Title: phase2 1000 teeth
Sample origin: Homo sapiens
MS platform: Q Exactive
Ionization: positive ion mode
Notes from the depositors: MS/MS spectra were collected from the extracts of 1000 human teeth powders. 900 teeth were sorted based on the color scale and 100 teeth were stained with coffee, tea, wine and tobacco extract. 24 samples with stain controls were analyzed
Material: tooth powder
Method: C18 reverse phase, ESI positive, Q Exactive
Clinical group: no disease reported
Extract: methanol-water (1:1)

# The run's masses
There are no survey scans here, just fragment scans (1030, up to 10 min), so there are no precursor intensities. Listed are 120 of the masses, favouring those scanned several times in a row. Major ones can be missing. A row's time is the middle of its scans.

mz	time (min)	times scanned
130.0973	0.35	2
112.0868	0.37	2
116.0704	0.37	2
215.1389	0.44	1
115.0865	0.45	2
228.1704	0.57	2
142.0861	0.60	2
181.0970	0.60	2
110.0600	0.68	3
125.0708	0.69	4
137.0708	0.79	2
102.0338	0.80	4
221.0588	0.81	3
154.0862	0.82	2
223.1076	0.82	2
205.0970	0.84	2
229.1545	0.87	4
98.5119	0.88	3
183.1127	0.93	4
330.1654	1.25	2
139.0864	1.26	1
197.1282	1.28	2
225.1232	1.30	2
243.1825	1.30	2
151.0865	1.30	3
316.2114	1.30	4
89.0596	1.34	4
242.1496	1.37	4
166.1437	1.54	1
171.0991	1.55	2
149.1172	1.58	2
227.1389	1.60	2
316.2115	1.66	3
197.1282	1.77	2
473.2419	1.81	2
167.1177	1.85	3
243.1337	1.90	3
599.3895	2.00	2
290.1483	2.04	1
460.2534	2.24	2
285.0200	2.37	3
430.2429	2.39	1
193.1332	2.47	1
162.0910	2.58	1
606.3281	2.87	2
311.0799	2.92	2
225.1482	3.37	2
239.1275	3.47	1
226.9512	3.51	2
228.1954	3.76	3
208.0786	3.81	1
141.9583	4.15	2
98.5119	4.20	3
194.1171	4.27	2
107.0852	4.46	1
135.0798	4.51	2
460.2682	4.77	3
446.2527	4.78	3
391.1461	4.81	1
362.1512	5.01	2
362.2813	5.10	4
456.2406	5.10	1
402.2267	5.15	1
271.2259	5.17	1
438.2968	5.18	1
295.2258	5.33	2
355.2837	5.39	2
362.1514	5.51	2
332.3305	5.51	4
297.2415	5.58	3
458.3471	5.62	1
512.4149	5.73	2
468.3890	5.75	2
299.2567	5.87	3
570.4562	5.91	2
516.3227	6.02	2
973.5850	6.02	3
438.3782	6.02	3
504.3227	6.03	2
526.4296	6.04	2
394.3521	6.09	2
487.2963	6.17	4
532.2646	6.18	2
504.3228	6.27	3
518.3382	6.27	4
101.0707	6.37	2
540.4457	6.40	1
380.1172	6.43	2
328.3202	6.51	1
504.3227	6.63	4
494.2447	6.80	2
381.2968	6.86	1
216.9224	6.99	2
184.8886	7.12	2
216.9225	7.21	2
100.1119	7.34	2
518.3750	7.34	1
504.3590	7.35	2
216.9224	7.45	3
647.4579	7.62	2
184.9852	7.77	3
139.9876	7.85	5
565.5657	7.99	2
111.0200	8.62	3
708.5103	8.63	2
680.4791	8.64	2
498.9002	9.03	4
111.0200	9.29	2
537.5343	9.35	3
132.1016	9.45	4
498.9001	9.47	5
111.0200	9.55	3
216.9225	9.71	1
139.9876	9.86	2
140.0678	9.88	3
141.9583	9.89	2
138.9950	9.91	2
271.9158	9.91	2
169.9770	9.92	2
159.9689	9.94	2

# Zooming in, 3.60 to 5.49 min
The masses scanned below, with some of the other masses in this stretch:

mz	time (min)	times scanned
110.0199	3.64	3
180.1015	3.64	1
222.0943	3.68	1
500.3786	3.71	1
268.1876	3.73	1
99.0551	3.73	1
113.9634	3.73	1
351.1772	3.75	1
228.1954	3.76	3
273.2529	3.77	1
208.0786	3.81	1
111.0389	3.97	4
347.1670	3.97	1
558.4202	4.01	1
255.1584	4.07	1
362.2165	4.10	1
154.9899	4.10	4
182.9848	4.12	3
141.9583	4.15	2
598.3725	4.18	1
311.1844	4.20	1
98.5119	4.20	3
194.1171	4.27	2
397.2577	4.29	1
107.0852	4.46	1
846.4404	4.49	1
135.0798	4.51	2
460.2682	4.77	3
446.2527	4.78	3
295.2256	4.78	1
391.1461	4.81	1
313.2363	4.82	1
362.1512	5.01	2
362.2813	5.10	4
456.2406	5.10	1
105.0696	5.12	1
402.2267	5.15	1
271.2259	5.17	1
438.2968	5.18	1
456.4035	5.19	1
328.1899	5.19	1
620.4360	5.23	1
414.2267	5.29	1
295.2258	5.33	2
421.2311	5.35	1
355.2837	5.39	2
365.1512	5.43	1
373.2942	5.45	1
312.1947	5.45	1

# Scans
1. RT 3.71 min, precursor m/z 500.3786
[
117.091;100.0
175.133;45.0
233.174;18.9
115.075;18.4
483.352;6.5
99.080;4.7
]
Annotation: [M+NH4]+ of C24H50O9, probably PPG (8), CC(O)COC(C)COC(C)COC(C)COC(C)COC(C)COC(C)COC(C)CO.
Candidates for C24H50O9 [M+NH4]+, with the chance of each:
PPG (8), CC(O)COC(C)COC(C)COC(C)COC(C)COC(C)COC(C)COC(C)CO (0.77)
OCCCOCCCOCCCOCCCOCCCOCCCOCCCOCCCO (0.05)
CC(O)COC(C)COC(C)COC(C)COCC(C)OCC(C)OCC(C)OCC(C)O (0.04)
other (0.14)
Peak formulas, by exact mass:
99.080: C6H11O+
115.075: C6H11O2+
117.091: C6H13O2+
175.133: C9H19O3+
233.174: C12H25O4+
483.352: C24H51O9+ (NH3 lost)

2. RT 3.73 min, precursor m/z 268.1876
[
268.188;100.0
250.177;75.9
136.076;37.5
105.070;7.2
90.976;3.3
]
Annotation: Precursor loses H2O to 250.177. Formula candidates: C13H27NNaO3+, score 0.39. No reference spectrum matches.

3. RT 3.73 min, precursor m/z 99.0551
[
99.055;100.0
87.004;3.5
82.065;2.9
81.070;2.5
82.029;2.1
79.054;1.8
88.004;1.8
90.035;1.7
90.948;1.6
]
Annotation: C4H7N2O+; most likely C4H6N2O as [M+H]+. No structure assigned.

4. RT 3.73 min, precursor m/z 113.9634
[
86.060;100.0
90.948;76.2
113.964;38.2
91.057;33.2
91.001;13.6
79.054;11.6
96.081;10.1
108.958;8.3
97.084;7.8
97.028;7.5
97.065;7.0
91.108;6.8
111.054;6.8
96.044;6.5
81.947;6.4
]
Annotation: No formula scored well. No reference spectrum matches.

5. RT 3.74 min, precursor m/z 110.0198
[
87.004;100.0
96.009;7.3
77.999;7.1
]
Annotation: Likely inorganic or metal-containing ion. This scan alone may not settle the call.

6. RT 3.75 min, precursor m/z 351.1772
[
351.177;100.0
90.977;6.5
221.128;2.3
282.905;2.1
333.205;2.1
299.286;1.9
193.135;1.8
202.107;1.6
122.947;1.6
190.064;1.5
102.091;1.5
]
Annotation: Best ion formula, uncertain: C17H28NaO6+. Another ion of the same compound would help confirm this.

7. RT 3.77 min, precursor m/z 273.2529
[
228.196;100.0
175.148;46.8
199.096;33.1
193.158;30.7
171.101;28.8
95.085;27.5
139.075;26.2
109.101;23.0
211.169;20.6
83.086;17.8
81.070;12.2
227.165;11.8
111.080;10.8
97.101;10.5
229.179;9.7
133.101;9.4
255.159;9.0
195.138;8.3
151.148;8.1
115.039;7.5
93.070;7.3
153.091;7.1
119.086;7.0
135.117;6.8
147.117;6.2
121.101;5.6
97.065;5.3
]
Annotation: Precursor loses C2H7N to 228.196. Low-mass fragments fit 97.101 C7H13+, 83.086 C6H11+. No formula scored well. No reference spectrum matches.

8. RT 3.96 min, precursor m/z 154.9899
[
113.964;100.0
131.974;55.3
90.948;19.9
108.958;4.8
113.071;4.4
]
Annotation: Likely inorganic or metal-containing ion.

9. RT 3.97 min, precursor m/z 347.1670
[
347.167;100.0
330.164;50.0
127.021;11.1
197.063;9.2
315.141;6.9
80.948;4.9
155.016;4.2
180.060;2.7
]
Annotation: Precursor loses CH4O to 315.141. Formula candidates: C20H27O3S+, score 0.42. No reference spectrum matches.

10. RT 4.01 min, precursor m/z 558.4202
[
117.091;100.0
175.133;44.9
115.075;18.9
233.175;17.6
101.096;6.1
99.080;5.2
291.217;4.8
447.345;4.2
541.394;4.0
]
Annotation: [M+NH4]+ of C27H56O10; best candidate, uncertain: PPG (9), CC(O)COC(C)COC(C)COC(C)COC(C)COC(C)COC(C)COC(C)COC(C)CO. Likely class: Organooxygen compounds.
Candidates for C27H56O10 [M+NH4]+, with the chance of each:
PPG (9), CC(O)COC(C)COC(C)COC(C)COC(C)COC(C)COC(C)COC(C)COC(C)CO (0.67)
other (0.33)
Peak formulas, by exact mass:
99.080: C6H11O+
101.096: C6H13O+
115.075: C6H11O2+
117.091: C6H13O2+
175.133: C9H19O3+
233.175: C12H25O4+
291.217: C15H31O5+
541.394: C27H57O10+ (NH3 lost)

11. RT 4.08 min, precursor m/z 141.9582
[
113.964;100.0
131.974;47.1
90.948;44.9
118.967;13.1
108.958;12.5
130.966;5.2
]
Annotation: Likely inorganic or metal-containing ion.

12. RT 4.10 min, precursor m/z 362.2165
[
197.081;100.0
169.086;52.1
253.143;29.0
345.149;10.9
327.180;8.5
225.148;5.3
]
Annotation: C17H32NO7+; most likely C17H28O7 as [M+NH4]+. No structure assigned.
Peak formulas, by exact mass:
169.086: C9H13O3+ (C8H19NO4 lost)
197.081: C10H13O4+
225.148: C13H21O3+ (C4H11NO4 lost)
253.143: C14H21O4+
327.180: C17H27O6+ (H2O + NH3 lost)

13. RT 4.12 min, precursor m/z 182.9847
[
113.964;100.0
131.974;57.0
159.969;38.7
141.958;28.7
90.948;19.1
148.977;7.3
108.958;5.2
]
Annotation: Likely iron adduct ion: FeC5H7N2O2+.

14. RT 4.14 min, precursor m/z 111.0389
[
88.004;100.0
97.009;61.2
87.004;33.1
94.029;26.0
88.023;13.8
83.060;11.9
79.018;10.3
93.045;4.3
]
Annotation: No formula scored well. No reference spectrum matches.

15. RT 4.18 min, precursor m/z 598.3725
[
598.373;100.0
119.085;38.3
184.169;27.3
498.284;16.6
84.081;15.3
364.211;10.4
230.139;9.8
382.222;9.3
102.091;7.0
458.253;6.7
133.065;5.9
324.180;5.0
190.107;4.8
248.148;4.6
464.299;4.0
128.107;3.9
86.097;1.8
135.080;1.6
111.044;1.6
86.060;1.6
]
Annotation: Formula candidates: C35H52NO7+, score 0.67. Assuming C35H52NO7+: fragments: 498.284 C29H40NO6+, 464.299 C26H42NO6+, 458.253 C26H36NO6+, 382.222 C20H32NO6+, 364.211 C20H30NO5+, 324.180 C17H26NO5+, 248.148 C11H22NO5+, 230.139 C11H20NO4+, 190.107 C8H16NO4+, 184.169 C11H22NO+, 135.080 C9H11O+, 133.065 C9H9O+, 128.107 C7H14NO+, 119.085 C9H11+, 111.044 C6H7O2+, 102.091 C5H12NO+, 86.097 C5H12N+, 86.060 C4H8NO+, 84.081 C5H10N+. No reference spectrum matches.

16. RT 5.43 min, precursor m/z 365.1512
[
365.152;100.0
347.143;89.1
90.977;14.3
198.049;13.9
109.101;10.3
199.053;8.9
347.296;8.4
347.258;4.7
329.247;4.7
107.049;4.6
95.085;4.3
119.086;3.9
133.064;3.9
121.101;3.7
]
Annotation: Best ion formula, uncertain: C21H26KO3+. Another ion of the same compound would help confirm this.

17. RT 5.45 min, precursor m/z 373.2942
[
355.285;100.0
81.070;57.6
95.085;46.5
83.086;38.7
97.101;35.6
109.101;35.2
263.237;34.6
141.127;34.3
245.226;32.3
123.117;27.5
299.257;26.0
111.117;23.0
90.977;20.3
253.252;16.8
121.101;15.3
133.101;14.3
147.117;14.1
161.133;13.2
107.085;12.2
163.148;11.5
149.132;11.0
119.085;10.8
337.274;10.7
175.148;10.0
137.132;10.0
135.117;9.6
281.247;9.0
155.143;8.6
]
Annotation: A weak lead: MG 18:1;O, C21H40O5, [M+H]+.
Peak formulas, by exact mass:
81.070: C6H9+
83.086: C6H11+
95.085: C7H11+
97.101: C7H13+
107.085: C8H11+
109.101: C8H13+
111.117: C8H15+
119.085: C9H11+
121.101: C9H13+
123.117: C9H15+
133.101: C10H13+
135.117: C10H15+
137.132: C10H17+
141.127: C9H17O+
147.117: C11H15+
149.132: C11H17+
155.143: C10H19O+
161.133: C12H17+
163.148: C12H19+
175.148: C13H19+
245.226: C18H29+
253.252: C17H33O+ (C4H8O4 lost)
263.237: C18H31O+
281.247: C18H33O2+ (C3H8O3 lost)
299.257: C18H35O3+ (C3H6O2 lost)
337.274: C21H37O3+ (2 H2O lost)
355.285: C21H39O4+ (H2O lost)

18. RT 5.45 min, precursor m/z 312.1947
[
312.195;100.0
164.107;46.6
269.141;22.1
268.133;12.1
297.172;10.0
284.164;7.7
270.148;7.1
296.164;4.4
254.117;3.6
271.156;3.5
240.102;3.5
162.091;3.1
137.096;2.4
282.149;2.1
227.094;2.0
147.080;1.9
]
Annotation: [M+H]+ of C20H25NO2; a weak lead is CC1=CC(=O)C(C(C)C)=CC1=Nc1cc(C(C)C)c(O)cc1C or something close to it.
Candidates for C20H25NO2 [M+H]+, with the chance of each:
CC1=CC(=O)C(C(C)C)=CC1=Nc1cc(C(C)C)c(O)cc1C (0.41)
other (0.59)
Peak formulas, by exact mass:
137.096: C9H13O+ (C11H13NO lost)
147.080: C10H11O+ (C10H15NO lost)
162.091: C10H12NO+ (C10H14O lost)
164.107: C10H14NO+ (C10H12O lost)
240.102: C15H14NO2+ (C5H12 lost)
254.117: C16H16NO2+ (C4H10 lost)
268.133: C17H18NO2+ (C3H8 lost)
269.141: C17H19NO2+•
270.148: C17H20NO2+ (C3H6 lost)
282.149: C18H20NO2+ (C2H6 lost)
284.164: C18H22NO2+ (C2H4 lost)
296.164: C19H22NO2+ (CH4 lost)
297.172: C19H23NO2+•
312.195: C20H26NO2+ precursor

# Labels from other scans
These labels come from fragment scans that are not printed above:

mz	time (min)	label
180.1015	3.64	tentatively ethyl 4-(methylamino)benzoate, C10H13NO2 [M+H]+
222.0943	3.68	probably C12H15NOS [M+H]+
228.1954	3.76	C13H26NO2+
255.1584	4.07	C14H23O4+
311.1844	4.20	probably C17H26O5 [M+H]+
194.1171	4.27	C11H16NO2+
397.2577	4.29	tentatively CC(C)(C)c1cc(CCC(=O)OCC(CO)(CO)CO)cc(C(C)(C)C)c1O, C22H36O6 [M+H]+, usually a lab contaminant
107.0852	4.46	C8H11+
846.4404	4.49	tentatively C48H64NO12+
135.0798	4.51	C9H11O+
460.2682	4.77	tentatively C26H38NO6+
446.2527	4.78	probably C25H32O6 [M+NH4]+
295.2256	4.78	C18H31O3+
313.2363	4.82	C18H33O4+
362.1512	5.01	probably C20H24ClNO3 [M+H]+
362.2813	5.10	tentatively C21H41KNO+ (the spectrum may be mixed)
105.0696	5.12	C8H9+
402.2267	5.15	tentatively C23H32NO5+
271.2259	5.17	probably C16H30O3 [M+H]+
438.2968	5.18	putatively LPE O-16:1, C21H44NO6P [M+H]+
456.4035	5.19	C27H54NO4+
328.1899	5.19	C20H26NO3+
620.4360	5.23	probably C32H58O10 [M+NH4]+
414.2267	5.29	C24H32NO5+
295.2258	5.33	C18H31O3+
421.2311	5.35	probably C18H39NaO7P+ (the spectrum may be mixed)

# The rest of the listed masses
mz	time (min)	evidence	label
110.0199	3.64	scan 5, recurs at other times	probably an inorganic or metal-containing ion (perhaps background, or a peak's tail)
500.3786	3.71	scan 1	likely PPG (8), C24H50O9 [M+NH4]+, usually a lab contaminant
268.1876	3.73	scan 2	unassigned
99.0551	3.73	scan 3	probably C4H6N2O [M+H]+
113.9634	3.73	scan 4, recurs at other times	unassigned (perhaps background, or a peak's tail)
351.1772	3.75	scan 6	tentatively C17H28NaO6+
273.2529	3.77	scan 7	unassigned
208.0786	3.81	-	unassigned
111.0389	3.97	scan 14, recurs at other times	unassigned (perhaps background, or a peak's tail)
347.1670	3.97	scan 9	unassigned
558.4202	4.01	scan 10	tentatively PPG (9), C27H56O10 [M+NH4]+, usually a lab contaminant
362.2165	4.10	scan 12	probably C17H28O7 [M+NH4]+
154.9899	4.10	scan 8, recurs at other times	probably an inorganic or metal-containing ion (perhaps background, or a peak's tail)
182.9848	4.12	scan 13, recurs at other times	probably an iron adduct ion (perhaps background, or a peak's tail)
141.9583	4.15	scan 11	probably an inorganic or metal-containing ion
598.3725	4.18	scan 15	unassigned
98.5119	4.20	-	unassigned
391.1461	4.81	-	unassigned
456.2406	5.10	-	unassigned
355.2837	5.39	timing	probably [M+H-H2O]+ of the molecule that gives 373.2942 (tentatively MG 18:1;O)
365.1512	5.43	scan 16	tentatively C21H26KO3+
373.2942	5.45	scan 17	tentatively MG 18:1;O, C21H40O5 [M+H]+
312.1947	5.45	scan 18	tentatively CC1=CC(=O)C(C(C)C)=CC1=Nc1cc(C(C)C)c(O)cc1C or an isomer, C20H25NO2 [M+H]+

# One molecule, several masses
- At 5.45 min, 2 masses probably come from one molecule, tentatively MG 18:1;O (C21H40O5): 373.2942 [M+H]+ and 355.2837 [M+H-H2O]+.